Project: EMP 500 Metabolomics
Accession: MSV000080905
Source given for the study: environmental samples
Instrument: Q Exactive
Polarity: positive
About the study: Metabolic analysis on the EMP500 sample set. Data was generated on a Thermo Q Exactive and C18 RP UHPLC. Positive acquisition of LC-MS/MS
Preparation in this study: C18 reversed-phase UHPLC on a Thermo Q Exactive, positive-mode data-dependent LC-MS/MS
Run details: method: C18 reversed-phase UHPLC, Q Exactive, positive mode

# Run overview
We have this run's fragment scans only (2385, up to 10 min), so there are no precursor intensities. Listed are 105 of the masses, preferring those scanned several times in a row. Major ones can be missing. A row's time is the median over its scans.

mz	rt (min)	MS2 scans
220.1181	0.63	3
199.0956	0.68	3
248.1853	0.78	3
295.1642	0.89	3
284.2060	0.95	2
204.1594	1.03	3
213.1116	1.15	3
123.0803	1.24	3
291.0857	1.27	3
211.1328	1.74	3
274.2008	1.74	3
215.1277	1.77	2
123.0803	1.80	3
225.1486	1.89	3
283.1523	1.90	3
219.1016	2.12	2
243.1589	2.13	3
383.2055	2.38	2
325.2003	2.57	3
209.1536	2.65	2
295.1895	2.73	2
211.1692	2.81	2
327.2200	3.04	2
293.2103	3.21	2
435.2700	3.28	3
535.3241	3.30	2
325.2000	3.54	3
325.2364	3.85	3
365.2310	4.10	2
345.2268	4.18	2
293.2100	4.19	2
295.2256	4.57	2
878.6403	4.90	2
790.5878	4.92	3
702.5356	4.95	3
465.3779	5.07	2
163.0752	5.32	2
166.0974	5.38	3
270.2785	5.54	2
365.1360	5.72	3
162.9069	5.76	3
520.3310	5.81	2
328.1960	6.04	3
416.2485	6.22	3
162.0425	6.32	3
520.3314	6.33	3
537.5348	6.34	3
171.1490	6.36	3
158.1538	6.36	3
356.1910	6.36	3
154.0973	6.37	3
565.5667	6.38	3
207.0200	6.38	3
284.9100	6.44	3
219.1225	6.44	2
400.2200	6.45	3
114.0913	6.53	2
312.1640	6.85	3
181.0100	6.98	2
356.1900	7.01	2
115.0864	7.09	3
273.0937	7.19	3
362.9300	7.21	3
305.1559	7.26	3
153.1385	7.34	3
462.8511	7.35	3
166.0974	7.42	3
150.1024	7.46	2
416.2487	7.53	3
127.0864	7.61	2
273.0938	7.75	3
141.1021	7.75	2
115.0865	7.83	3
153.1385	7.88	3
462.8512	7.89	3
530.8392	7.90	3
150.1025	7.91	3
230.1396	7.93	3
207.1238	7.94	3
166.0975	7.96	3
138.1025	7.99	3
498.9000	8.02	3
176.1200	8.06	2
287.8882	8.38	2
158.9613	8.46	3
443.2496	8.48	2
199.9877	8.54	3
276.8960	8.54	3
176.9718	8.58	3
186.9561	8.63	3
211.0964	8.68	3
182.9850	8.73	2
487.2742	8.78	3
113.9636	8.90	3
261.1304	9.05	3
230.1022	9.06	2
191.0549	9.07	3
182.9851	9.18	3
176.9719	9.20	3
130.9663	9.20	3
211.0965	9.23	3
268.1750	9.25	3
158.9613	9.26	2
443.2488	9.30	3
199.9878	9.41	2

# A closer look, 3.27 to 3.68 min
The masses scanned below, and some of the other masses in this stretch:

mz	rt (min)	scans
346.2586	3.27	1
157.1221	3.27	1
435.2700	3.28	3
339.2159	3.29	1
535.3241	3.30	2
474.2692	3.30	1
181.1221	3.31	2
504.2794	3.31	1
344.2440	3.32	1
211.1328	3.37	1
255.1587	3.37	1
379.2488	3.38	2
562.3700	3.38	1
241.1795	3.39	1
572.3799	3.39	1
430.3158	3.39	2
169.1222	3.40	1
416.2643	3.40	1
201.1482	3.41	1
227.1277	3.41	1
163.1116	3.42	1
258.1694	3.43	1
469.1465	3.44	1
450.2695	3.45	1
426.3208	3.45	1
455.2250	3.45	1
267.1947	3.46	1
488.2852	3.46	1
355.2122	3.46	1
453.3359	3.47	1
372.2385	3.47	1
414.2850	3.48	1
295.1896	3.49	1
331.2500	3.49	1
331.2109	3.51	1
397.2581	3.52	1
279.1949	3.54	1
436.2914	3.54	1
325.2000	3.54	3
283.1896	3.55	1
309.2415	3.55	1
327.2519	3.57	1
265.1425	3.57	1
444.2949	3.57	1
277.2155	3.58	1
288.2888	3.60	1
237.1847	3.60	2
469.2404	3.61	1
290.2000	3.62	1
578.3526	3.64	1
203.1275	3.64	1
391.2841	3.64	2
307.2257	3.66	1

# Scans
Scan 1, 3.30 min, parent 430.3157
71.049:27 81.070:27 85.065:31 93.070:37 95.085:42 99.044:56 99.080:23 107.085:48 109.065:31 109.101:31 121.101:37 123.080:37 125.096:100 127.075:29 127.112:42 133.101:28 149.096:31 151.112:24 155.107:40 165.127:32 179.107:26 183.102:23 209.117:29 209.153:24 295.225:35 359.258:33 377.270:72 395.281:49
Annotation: Composition C23H44NO6+; not identified further.
Peak assignments:
- 395.281 C23H39O5+ (H2O + NH3 lost)
- 377.270 C23H37O4+ (2 H2O + NH3 lost)
- 359.258 C23H35O3+
- 295.225 C18H31O3+
- 209.153 C13H21O2+
- 209.117 C12H17O3+
- 183.102 C10H15O3+
- 179.107 C11H15O2+
- 165.127 C11H17O+
- 155.107 C9H15O2+
- 151.112 C10H15O+
- 149.096 C10H13O+
- 133.101 C10H13+
- 127.112 C8H15O+
- 127.075 C7H11O2+
- 125.096 C8H13O+
- 123.080 C8H11O+
- 121.101 C9H13+
- 109.101 C8H13+
- 109.065 C7H9O+
- 107.085 C8H11+
- 99.080 C6H11O+
- 99.044 C5H7O2+
- 95.085 C7H11+
- 93.070 C7H9+
- 85.065 C5H9O+
- 81.070 C6H9+
- 71.049 C4H7O+

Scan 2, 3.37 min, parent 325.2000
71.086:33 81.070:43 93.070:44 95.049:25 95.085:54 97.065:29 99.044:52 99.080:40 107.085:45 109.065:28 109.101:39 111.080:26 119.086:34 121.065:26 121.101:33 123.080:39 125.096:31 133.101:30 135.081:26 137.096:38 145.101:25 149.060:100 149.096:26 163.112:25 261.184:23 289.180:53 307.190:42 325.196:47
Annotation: Composition C18H29O5+; not identified further.
Peak assignments:
- 307.190 C18H27O4+ (H2O lost)
- 289.180 C18H25O3+ (2 H2O lost)
- 261.184 C17H25O2+ (CH2O2 + H2O lost)
- 163.112 C11H15O+
- 149.096 C10H13O+
- 149.060 C9H9O2+
- 145.101 C11H13+
- 137.096 C9H13O+
- 135.081 C9H11O+
- 133.101 C10H13+
- 125.096 C8H13O+
- 123.080 C8H11O+
- 121.101 C9H13+
- 121.065 C8H9O+
- 119.086 C9H11+
- 111.080 C7H11O+
- 109.101 C8H13+
- 109.065 C7H9O+
- 107.085 C8H11+
- 99.080 C6H11O+
- 99.044 C5H7O2+
- 97.065 C6H9O+
- 95.085 C7H11+
- 95.049 C6H7O+
- 93.070 C7H9+
- 81.070 C6H9+
- 71.086 C5H11+

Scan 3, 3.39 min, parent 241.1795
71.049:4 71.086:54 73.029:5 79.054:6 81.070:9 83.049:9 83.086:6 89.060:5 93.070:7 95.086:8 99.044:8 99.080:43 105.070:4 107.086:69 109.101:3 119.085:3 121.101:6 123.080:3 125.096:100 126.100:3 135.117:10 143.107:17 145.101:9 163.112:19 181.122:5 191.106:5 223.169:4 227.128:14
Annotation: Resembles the [M+H]+ spectrum of FA 18:3;O (m/z 295.2268); the precursor differs by -C4H6. Likely C14H24O3, observed as [M+H]+. The link is tentative.
Peak assignments:
- 223.169 C14H23O2+ (H2O lost)
- 181.122 C11H17O2+ (C3H8O lost)
- 163.112 C11H15O+
- 145.101 C11H13+
- 135.117 C10H15+
- 125.096 C8H13O+
- 123.080 C8H11O+
- 121.101 C9H13+
- 119.085 C9H11+
- 109.101 C8H13+
- 107.086 C8H11+
- 105.070 C8H9+
- 99.080 C6H11O+
- 95.086 C7H11+
- 93.070 C7H9+
- 83.086 C6H11+
- 83.049 C5H7O+
- 81.070 C6H9+
- 79.054 C6H7+
- 71.086 C5H11+

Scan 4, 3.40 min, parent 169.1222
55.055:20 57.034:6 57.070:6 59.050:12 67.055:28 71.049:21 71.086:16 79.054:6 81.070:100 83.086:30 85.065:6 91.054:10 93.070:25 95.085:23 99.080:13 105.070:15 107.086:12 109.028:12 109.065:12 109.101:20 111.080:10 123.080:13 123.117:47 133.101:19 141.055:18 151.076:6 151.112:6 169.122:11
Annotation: Composition C10H17O2+; not identified further.
Peak assignments:
- 169.122 precursor
- 151.112 C10H15O+ (H2O lost)
- 133.101 C10H13+ (2 H2O lost)
- 123.117 C9H15+ (CH2O2 lost)
- 123.080 C8H11O+ (C2H6O lost)
- 111.080 C7H11O+ (C3H6O lost)
- 109.101 C8H13+ (C2H4O2 lost)
- 109.065 C7H9O+ (C3H8O lost)
- 107.086 C8H11+ (C2H6O2 lost)
- 105.070 C8H9+
- 99.080 C6H11O+ (C4H6O lost)
- 95.085 C7H11+ (C3H6O2 lost)
- 93.070 C7H9+ (C3H8O2 lost)
- 91.054 C7H7+
- 85.065 C5H9O+ (C5H8O lost)
- 83.086 C6H11+ (C4H6O2 lost)
- 81.070 C6H9+ (C4H8O2 lost)
- 79.054 C6H7+ (C4H10O2 lost)
- 71.086 C5H11+ (C5H6O2 lost)
- 71.049 C4H7O+ (C6H10O lost)
- 67.055 C5H7+
- 59.050 C3H7O+
- 57.070 C4H9+
- 57.034 C3H5O+
- 55.055 C4H7+

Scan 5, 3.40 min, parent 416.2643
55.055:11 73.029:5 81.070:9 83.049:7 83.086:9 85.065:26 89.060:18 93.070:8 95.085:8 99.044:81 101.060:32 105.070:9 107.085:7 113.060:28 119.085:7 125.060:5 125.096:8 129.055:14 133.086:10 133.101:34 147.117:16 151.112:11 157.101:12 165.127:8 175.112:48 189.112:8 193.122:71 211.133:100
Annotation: Likely formula C21H34O7 ([M+NH4]+, ion C21H38NO7+).
Peak assignments:
- 211.133 C12H19O3+
- 193.122 C12H17O2+
- 189.112 C9H17O4+
- 175.112 C12H15O+
- 165.127 C11H17O+
- 157.101 C12H13+
- 151.112 C10H15O+
- 147.117 C11H15+
- 133.101 C10H13+
- 133.086 C6H13O3+
- 129.055 C6H9O3+
- 125.096 C8H13O+
- 125.060 C7H9O2+
- 119.085 C9H11+
- 113.060 C6H9O2+
- 107.085 C8H11+
- 105.070 C8H9+
- 101.060 C5H9O2+
- 99.044 C5H7O2+
- 95.085 C7H11+
- 93.070 C7H9+
- 89.060 C4H9O2+
- 85.065 C5H9O+
- 83.086 C6H11+
- 83.049 C5H7O+
- 81.070 C6H9+
- 73.029 C3H5O2+
- 55.055 C4H7+

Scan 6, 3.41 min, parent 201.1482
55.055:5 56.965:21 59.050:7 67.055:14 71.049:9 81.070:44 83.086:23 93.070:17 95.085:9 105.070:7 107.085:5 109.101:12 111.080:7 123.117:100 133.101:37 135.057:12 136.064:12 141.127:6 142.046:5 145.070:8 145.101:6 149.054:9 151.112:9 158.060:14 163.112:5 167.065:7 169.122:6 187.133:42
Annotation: Likely formula C11H20O3 ([M+H]+, ion C11H21O3+).
Peak assignments:
- 187.133 C10H19O3+ (CH2 lost)
- 169.122 C10H17O2+ (CH4O lost)
- 151.112 C10H15O+
- 141.127 C9H17O+ (C2H4O2 lost)
- 133.101 C10H13+
- 123.117 C9H15+ (C2H6O3 lost)
- 111.080 C7H11O+ (C4H10O2 lost)
- 109.101 C8H13+ (C3H8O3 lost)
- 107.085 C8H11+
- 105.070 C8H9+
- 95.085 C7H11+
- 93.070 C7H9+
- 83.086 C6H11+
- 81.070 C6H9+
- 71.049 C4H7O+
- 67.055 C5H7+
- 59.050 C3H7O+
- 55.055 C4H7+

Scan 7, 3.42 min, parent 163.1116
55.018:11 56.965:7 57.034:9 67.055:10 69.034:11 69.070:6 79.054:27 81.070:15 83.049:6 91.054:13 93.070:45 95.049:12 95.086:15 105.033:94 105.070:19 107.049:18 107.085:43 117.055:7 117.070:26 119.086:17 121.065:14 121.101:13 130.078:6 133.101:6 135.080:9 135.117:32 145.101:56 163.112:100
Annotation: Composition C11H15O+; not identified further.
Peak assignments:
- 163.112 precursor
- 145.101 C11H13+ (H2O lost)
- 135.117 C10H15+ (CO lost)
- 135.080 C9H11O+ (C2H4 lost)
- 133.101 C10H13+ (CH2O lost)
- 121.101 C9H13+ (C2H2O lost)
- 121.065 C8H9O+ (C3H6 lost)
- 119.086 C9H11+ (C2H4O lost)
- 117.070 C9H9+ (C2H6O lost)
- 107.085 C8H11+ (C3H4O lost)
- 107.049 C7H7O+ (C4H8 lost)
- 105.070 C8H9+ (C3H6O lost)
- 105.033 C7H5O+ (C4H10 lost)
- 95.086 C7H11+ (C4H4O lost)
- 95.049 C6H7O+ (C5H8 lost)
- 93.070 C7H9+ (C4H6O lost)
- 91.054 C7H7+ (C4H8O lost)
- 83.049 C5H7O+ (C6H8 lost)
- 81.070 C6H9+ (C5H6O lost)
- 79.054 C6H7+ (C5H8O lost)
- 69.070 C5H9+ (C6H6O lost)
- 69.034 C4H5O+ (C7H10 lost)
- 67.055 C5H7+ (C6H8O lost)
- 57.034 C3H5O+
- 55.018 C3H3O+

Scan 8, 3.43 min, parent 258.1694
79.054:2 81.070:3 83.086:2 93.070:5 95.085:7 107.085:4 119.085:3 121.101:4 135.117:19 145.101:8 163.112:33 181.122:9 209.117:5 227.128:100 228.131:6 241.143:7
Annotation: Composition C13H24NO4+; not identified further.
Peak assignments:
- 241.143 C13H21O4+ (NH3 lost)
- 227.128 C12H19O4+ (CH5N lost)
- 209.117 C12H17O3+
- 181.122 C11H17O2+ (C2H7NO2 lost)
- 163.112 C11H15O+
- 145.101 C11H13+
- 135.117 C10H15+
- 121.101 C9H13+
- 107.085 C8H11+
- 95.085 C7H11+
- 93.070 C7H9+

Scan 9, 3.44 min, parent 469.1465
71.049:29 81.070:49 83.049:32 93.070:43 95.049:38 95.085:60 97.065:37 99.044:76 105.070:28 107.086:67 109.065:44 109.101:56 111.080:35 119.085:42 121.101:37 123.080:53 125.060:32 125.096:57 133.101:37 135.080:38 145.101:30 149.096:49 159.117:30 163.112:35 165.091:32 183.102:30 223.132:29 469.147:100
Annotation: Best ion formula, uncertain: C23H26NaO9+. This ion alone may not settle the call.
Peak assignments:
- 469.147 precursor
- 223.132 C13H19O3+
- 183.102 C10H15O3+
- 165.091 C10H13O2+
- 163.112 C11H15O+
- 159.117 C12H15+
- 149.096 C10H13O+
- 145.101 C11H13+
- 135.080 C9H11O+
- 133.101 C10H13+
- 125.096 C8H13O+
- 125.060 C7H9O2+
- 123.080 C8H11O+
- 121.101 C9H13+
- 119.085 C9H11+
- 111.080 C7H11O+
- 109.101 C8H13+
- 109.065 C7H9O+
- 107.086 C8H11+
- 105.070 C8H9+
- 99.044 C5H7O2+
- 97.065 C6H9O+
- 95.085 C7H11+
- 95.049 C6H7O+
- 93.070 C7H9+
- 83.049 C5H7O+
- 81.070 C6H9+
- 71.049 C4H7O+

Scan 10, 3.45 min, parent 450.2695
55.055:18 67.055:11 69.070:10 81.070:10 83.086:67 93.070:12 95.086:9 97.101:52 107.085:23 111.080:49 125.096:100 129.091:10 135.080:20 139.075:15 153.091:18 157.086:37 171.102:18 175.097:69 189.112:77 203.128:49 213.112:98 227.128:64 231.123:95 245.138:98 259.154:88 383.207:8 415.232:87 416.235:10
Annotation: Likely formula C21H36O9 ([M+NH4]+, ion C21H40NO9+).
Peak assignments:
- 415.232 C21H35O8+ (H2O + NH3 lost)
- 383.207 C20H31O7+
- 259.154 C13H23O5+
- 245.138 C12H21O5+
- 231.123 C11H19O5+
- 227.128 C12H19O4+
- 213.112 C11H17O4+
- 203.128 C10H19O4+
- 189.112 C9H17O4+
- 175.097 C8H15O4+
- 171.102 C9H15O3+
- 157.086 C8H13O3+
- 153.091 C9H13O2+
- 139.075 C8H11O2+
- 135.080 C9H11O+
- 129.091 C7H13O2+
- 125.096 C8H13O+
- 111.080 C7H11O+
- 107.085 C8H11+
- 97.101 C7H13+
- 95.086 C7H11+
- 93.070 C7H9+
- 83.086 C6H11+
- 81.070 C6H9+
- 69.070 C5H9+
- 67.055 C5H7+
- 55.055 C4H7+

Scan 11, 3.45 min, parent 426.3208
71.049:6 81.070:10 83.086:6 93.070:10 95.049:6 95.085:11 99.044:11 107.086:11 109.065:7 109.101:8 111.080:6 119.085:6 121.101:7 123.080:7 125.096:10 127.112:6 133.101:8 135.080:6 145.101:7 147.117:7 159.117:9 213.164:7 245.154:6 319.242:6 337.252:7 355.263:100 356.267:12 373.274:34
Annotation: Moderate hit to cholic acid, CC(CCC(=O)O)C1CCC2C3C(O)CC4CC(O)CCC4(C)C3CC(O)C12C; C24H40O5 as [M+NH4]+. The formula is firmer than the structure.
Peak assignments:
- 373.274 C24H37O3+ (2 H2O + NH3 lost)
- 355.263 C24H35O2+
- 337.252 C24H33O+
- 213.164 C16H21+
- 159.117 C12H15+
- 147.117 C11H15+
- 145.101 C11H13+
- 133.101 C10H13+
- 121.101 C9H13+
- 119.085 C9H11+
- 109.101 C8H13+
- 107.086 C8H11+
- 99.044 C5H7O2+
- 95.085 C7H11+
- 93.070 C7H9+
- 81.070 C6H9+

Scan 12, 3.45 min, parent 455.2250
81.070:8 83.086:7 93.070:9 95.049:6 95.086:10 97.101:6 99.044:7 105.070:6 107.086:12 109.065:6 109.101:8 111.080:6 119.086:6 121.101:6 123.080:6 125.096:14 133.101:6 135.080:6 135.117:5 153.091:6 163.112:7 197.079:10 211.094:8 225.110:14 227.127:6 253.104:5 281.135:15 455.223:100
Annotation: Appears at about the same time as scan 10, and together they fit one molecule, C21H36O9, as [M+NH4]+ there and [M+Na]+ here. So this ion is probably C21H36NaO9+.
Peak assignments:
- 455.223 precursor
- 281.135 C13H22NaO5+
- 253.104 C11H18NaO5+
- 227.127 C12H19O4+
- 225.110 C10H18NaO4+
- 211.094 C9H16NaO4+
- 197.079 C8H14NaO4+
- 163.112 C11H15O+
- 153.091 C9H13O2+
- 135.117 C10H15+
- 135.080 C9H11O+
- 133.101 C10H13+
- 125.096 C8H13O+
- 123.080 C8H11O+
- 121.101 C9H13+
- 119.086 C9H11+
- 111.080 C7H11O+
- 109.101 C8H13+
- 109.065 C7H9O+
- 107.086 C8H11+
- 105.070 C8H9+
- 99.044 C5H7O2+
- 97.101 C7H13+
- 95.086 C7H11+
- 95.049 C6H7O+
- 93.070 C7H9+
- 83.086 C6H11+
- 81.070 C6H9+

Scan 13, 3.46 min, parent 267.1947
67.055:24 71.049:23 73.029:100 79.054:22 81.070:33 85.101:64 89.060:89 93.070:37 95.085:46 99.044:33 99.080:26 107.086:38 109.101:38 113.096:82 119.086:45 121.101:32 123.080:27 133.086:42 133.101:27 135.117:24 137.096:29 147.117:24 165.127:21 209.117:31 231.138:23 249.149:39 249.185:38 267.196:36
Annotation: Composition C16H27O3+; not identified further.
Peak assignments:
- 267.196 precursor
- 249.185 C16H25O2+ (H2O lost)
- 209.117 C12H17O3+ (C4H10 lost)
- 165.127 C11H17O+
- 147.117 C11H15+
- 137.096 C9H13O+
- 135.117 C10H15+
- 133.101 C10H13+
- 123.080 C8H11O+
- 121.101 C9H13+
- 119.086 C9H11+
- 113.096 C7H13O+
- 109.101 C8H13+
- 107.086 C8H11+
- 99.080 C6H11O+
- 99.044 C5H7O2+
- 95.085 C7H11+
- 93.070 C7H9+
- 85.101 C6H13+
- 81.070 C6H9+
- 79.054 C6H7+
- 73.029 C3H5O2+
- 71.049 C4H7O+
- 67.055 C5H7+

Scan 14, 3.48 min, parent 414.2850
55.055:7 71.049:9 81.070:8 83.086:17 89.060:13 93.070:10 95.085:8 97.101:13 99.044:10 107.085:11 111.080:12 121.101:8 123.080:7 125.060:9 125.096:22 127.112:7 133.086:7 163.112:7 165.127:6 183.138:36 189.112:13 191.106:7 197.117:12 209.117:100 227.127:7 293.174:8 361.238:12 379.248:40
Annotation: Likely formula C22H36O6 ([M+NH4]+, ion C22H40NO6+).
Peak assignments:
- 379.248 C22H35O5+ (H2O + NH3 lost)
- 361.238 C22H33O4+ (2 H2O + NH3 lost)
- 227.127 C12H19O4+
- 209.117 C12H17O3+
- 197.117 C11H17O3+
- 191.106 C12H15O2+
- 189.112 C9H17O4+
- 183.138 C11H19O2+
- 165.127 C11H17O+
- 163.112 C11H15O+
- 127.112 C8H15O+
- 125.096 C8H13O+
- 125.060 C7H9O2+
- 123.080 C8H11O+
- 121.101 C9H13+
- 111.080 C7H11O+
- 107.085 C8H11+
- 99.044 C5H7O2+
- 97.101 C7H13+
- 95.085 C7H11+
- 93.070 C7H9+
- 83.086 C6H11+
- 81.070 C6H9+
- 71.049 C4H7O+
- 55.055 C4H7+

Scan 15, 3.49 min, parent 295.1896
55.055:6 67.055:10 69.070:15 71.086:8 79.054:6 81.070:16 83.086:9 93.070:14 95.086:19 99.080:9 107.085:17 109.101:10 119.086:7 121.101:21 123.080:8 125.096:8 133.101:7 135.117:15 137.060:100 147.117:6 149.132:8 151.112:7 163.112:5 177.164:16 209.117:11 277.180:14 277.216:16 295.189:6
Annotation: Likely formula C17H26O4 ([M+H]+, ion C17H27O4+).
Peak assignments:
- 295.189 precursor
- 277.180 C17H25O3+ (H2O lost)
- 209.117 C12H17O3+ (C5H10O lost)
- 177.164 C13H21+
- 163.112 C11H15O+
- 151.112 C10H15O+
- 149.132 C11H17+
- 147.117 C11H15+
- 137.060 C8H9O2+
- 135.117 C10H15+
- 133.101 C10H13+
- 125.096 C8H13O+
- 123.080 C8H11O+
- 121.101 C9H13+
- 119.086 C9H11+
- 109.101 C8H13+
- 107.085 C8H11+
- 99.080 C6H11O+
- 95.086 C7H11+
- 93.070 C7H9+
- 83.086 C6H11+
- 81.070 C6H9+
- 79.054 C6H7+
- 71.086 C5H11+
- 69.070 C5H9+
- 67.055 C5H7+
- 55.055 C4H7+

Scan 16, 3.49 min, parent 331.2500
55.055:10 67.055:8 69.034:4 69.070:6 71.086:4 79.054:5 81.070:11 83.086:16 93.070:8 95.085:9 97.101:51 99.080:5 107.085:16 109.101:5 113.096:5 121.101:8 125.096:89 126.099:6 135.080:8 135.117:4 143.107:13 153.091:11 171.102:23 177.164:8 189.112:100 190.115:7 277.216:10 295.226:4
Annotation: Likely formula C18H34O5 ([M+H]+, ion C18H35O5+).
Peak assignments:
- 295.226 C18H31O3+ (2 H2O lost)
- 277.216 C18H29O2+ (3 H2O lost)
- 189.112 C9H17O4+
- 177.164 C13H21+
- 171.102 C9H15O3+
- 153.091 C9H13O2+
- 143.107 C8H15O2+
- 135.117 C10H15+
- 135.080 C9H11O+
- 125.096 C8H13O+
- 121.101 C9H13+
- 113.096 C7H13O+
- 109.101 C8H13+
- 107.085 C8H11+
- 99.080 C6H11O+
- 97.101 C7H13+
- 95.085 C7H11+
- 93.070 C7H9+
- 83.086 C6H11+
- 81.070 C6H9+
- 79.054 C6H7+
- 71.086 C5H11+
- 69.070 C5H9+
- 69.034 C4H5O+
- 67.055 C5H7+
- 55.055 C4H7+

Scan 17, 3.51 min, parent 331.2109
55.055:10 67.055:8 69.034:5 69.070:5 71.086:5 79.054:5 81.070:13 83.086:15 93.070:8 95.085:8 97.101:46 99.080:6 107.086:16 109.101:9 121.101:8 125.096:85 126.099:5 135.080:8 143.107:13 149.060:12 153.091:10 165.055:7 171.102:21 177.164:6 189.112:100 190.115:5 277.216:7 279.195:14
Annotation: Likely formula C17H30O6 ([M+H]+, ion C17H31O6+).
Peak assignments:
- 189.112 C9H17O4+
- 177.164 C13H21+
- 171.102 C9H15O3+
- 165.055 C9H9O3+
- 153.091 C9H13O2+
- 149.060 C9H9O2+
- 143.107 C8H15O2+
- 135.080 C9H11O+
- 125.096 C8H13O+
- 121.101 C9H13+
- 109.101 C8H13+
- 107.086 C8H11+
- 99.080 C6H11O+
- 97.101 C7H13+
- 95.085 C7H11+
- 93.070 C7H9+
- 83.086 C6H11+
- 81.070 C6H9+
- 79.054 C6H7+
- 71.086 C5H11+
- 69.070 C5H9+
- 69.034 C4H5O+
- 67.055 C5H7+
- 55.055 C4H7+
Chance of each structure for C17H30O6 [M+H]+:
- O=C(O)CCCCCCCOC(=O)CCCCCCCC(=O)O (in silico), p=0.10
- other, p=0.90

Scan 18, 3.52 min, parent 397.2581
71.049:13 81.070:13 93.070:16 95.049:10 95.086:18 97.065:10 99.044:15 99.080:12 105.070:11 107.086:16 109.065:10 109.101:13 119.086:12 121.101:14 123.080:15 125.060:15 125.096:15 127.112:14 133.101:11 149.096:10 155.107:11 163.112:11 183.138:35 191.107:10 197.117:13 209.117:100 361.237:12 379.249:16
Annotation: Elutes with scan 14, and together they fit one molecule, C22H36O6, as [M+NH4]+ there and [M+H]+ here. The ion is then C22H37O6+.
Peak assignments:
- 379.249 C22H35O5+ (H2O lost)
- 361.237 C22H33O4+ (2 H2O lost)
- 209.117 C12H17O3+
- 197.117 C11H17O3+
- 191.107 C12H15O2+
- 183.138 C11H19O2+
- 163.112 C11H15O+
- 155.107 C9H15O2+
- 149.096 C10H13O+
- 133.101 C10H13+
- 127.112 C8H15O+
- 125.096 C8H13O+
- 125.060 C7H9O2+
- 123.080 C8H11O+
- 121.101 C9H13+
- 119.086 C9H11+
- 109.101 C8H13+
- 109.065 C7H9O+
- 107.086 C8H11+
- 105.070 C8H9+
- 99.080 C6H11O+
- 99.044 C5H7O2+
- 97.065 C6H9O+
- 95.086 C7H11+
- 95.049 C6H7O+
- 93.070 C7H9+
- 81.070 C6H9+
- 71.049 C4H7O+

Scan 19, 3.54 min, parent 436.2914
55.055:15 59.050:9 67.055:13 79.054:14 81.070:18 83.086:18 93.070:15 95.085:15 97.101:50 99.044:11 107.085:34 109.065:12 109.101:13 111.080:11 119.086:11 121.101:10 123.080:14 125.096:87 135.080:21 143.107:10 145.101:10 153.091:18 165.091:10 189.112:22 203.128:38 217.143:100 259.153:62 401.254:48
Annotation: Likely formula C21H38O8 ([M+NH4]+, ion C21H42NO8+).
Peak assignments:
- 401.254 C21H37O7+ (H2O + NH3 lost)
- 259.153 C13H23O5+
- 217.143 C11H21O4+
- 203.128 C10H19O4+
- 189.112 C9H17O4+
- 165.091 C10H13O2+
- 153.091 C9H13O2+
- 145.101 C11H13+
- 143.107 C8H15O2+
- 135.080 C9H11O+
- 125.096 C8H13O+
- 123.080 C8H11O+
- 121.101 C9H13+
- 119.086 C9H11+
- 111.080 C7H11O+
- 109.101 C8H13+
- 109.065 C7H9O+
- 107.085 C8H11+
- 99.044 C5H7O2+
- 97.101 C7H13+
- 95.085 C7H11+
- 93.070 C7H9+
- 83.086 C6H11+
- 81.070 C6H9+
- 79.054 C6H7+
- 67.055 C5H7+
- 59.050 C3H7O+
- 55.055 C4H7+

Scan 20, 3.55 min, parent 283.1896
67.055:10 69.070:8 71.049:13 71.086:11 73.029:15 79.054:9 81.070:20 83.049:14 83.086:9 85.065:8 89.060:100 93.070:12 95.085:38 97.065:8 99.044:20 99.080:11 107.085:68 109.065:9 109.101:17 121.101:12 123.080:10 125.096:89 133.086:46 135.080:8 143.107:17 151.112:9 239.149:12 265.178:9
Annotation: Likely formula C16H26O4 ([M+H]+, ion C16H27O4+).
Peak assignments:
- 265.178 C16H25O3+ (H2O lost)
- 151.112 C10H15O+
- 143.107 C8H15O2+
- 135.080 C9H11O+
- 125.096 C8H13O+
- 123.080 C8H11O+
- 121.101 C9H13+
- 109.101 C8H13+
- 109.065 C7H9O+
- 107.085 C8H11+
- 99.080 C6H11O+
- 99.044 C5H7O2+
- 97.065 C6H9O+
- 95.085 C7H11+
- 93.070 C7H9+
- 85.065 C5H9O+
- 83.086 C6H11+
- 83.049 C5H7O+
- 81.070 C6H9+
- 79.054 C6H7+
- 73.029 C3H5O2+
- 71.086 C5H11+
- 71.049 C4H7O+
- 69.070 C5H9+
- 67.055 C5H7+

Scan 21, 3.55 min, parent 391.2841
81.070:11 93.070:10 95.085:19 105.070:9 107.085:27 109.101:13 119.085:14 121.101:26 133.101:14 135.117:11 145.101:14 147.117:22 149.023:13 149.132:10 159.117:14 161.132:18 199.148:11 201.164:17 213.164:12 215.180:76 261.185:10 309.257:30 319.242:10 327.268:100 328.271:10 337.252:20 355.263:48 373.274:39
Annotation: Level 2: 12-Ketolithocholic acid | C24H38O4 | [M+H]+ | CC(CCC(=O)O)C1CCC2C3CCC4CC(O)CCC4(C)C3CC(=O)C12C.
Peak assignments:
- 373.274 C24H37O3+ (H2O lost)
- 355.263 C24H35O2+ (2 H2O lost)
- 337.252 C24H33O+ (3 H2O lost)
- 327.268 C23H35O+ (CH2O2 + H2O lost)
- 319.242 C24H31+
- 309.257 C23H33+
- 261.185 C17H25O2+
- 215.180 C16H23+
- 213.164 C16H21+
- 201.164 C15H21+
- 199.148 C15H19+
- 161.132 C12H17+
- 159.117 C12H15+
- 149.132 C11H17+
- 147.117 C11H15+
- 145.101 C11H13+
- 135.117 C10H15+
- 133.101 C10H13+
- 121.101 C9H13+
- 119.085 C9H11+
- 109.101 C8H13+
- 107.085 C8H11+
- 105.070 C8H9+
- 95.085 C7H11+

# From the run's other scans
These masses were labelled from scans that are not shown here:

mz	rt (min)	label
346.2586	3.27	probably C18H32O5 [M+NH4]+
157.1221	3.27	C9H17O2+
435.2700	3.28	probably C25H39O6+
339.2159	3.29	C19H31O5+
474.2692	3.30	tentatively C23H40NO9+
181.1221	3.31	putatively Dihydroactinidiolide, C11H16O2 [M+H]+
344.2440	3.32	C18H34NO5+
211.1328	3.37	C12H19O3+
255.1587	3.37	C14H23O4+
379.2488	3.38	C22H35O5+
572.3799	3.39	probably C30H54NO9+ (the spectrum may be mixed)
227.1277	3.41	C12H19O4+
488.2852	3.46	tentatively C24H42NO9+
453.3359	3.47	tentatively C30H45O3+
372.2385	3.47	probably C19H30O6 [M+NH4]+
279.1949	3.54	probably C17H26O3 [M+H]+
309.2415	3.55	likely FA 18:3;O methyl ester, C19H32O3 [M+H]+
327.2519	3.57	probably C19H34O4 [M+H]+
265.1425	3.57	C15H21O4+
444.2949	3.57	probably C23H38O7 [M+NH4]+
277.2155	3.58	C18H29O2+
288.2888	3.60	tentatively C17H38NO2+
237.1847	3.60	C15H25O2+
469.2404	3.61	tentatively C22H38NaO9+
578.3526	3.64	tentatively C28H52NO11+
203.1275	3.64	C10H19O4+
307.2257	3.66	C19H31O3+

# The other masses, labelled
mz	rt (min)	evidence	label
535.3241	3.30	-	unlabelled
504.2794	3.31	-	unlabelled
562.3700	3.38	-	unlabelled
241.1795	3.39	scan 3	probably C14H24O3 [M+H]+
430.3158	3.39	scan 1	C23H44NO6+
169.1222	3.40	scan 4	C10H17O2+
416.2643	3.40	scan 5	probably C21H34O7 [M+NH4]+
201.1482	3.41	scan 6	probably C11H20O3 [M+H]+
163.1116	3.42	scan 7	C11H15O+
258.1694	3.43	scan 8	C13H24NO4+
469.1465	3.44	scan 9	tentatively C23H26NaO9+
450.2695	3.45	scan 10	probably C21H36O9 [M+NH4]+
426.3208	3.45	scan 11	tentatively cholic acid or an isomer, C24H40O5 [M+NH4]+
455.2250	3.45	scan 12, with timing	probably [M+Na]+ of the molecule that gives 450.2695 (C21H36O9)
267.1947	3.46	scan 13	C16H27O3+
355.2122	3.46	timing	probably [M+H]+ of the molecule that gives 372.2385 (C19H30O6)
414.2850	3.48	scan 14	probably C22H36O6 [M+NH4]+
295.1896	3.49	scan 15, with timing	probably [M+H-2H2O]+ of the molecule that gives 331.2109 (C17H30O6)
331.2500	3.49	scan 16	probably C18H34O5 [M+H]+
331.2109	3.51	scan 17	probably C17H30O6 [M+H]+
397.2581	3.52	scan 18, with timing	probably [M+H]+ of the molecule that gives 414.2850 (C22H36O6)
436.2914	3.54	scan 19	probably C21H38O8 [M+NH4]+
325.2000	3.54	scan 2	C18H29O5+
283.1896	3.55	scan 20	probably C16H26O4 [M+H]+
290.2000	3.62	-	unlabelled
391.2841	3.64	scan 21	putatively 12-Ketolithocholic acid, C24H38O4 [M+H]+

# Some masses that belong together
- At 3.45 min, 2 masses probably come from one molecule, C21H36O9: 450.2695 [M+NH4]+ and 455.2250 [M+Na]+.
- At 3.47 min, 2 masses probably come from one molecule, C19H30O6: 372.2385 [M+NH4]+ and 355.2122 [M+H]+.
- At 3.48 min, 2 masses probably come from one molecule, C22H36O6: 414.2850 [M+NH4]+ and 397.2581 [M+H]+.
- At 3.51 min, 2 masses probably come from one molecule, C17H30O6: 331.2109 [M+H]+ and 295.1896 [M+H-2H2O]+.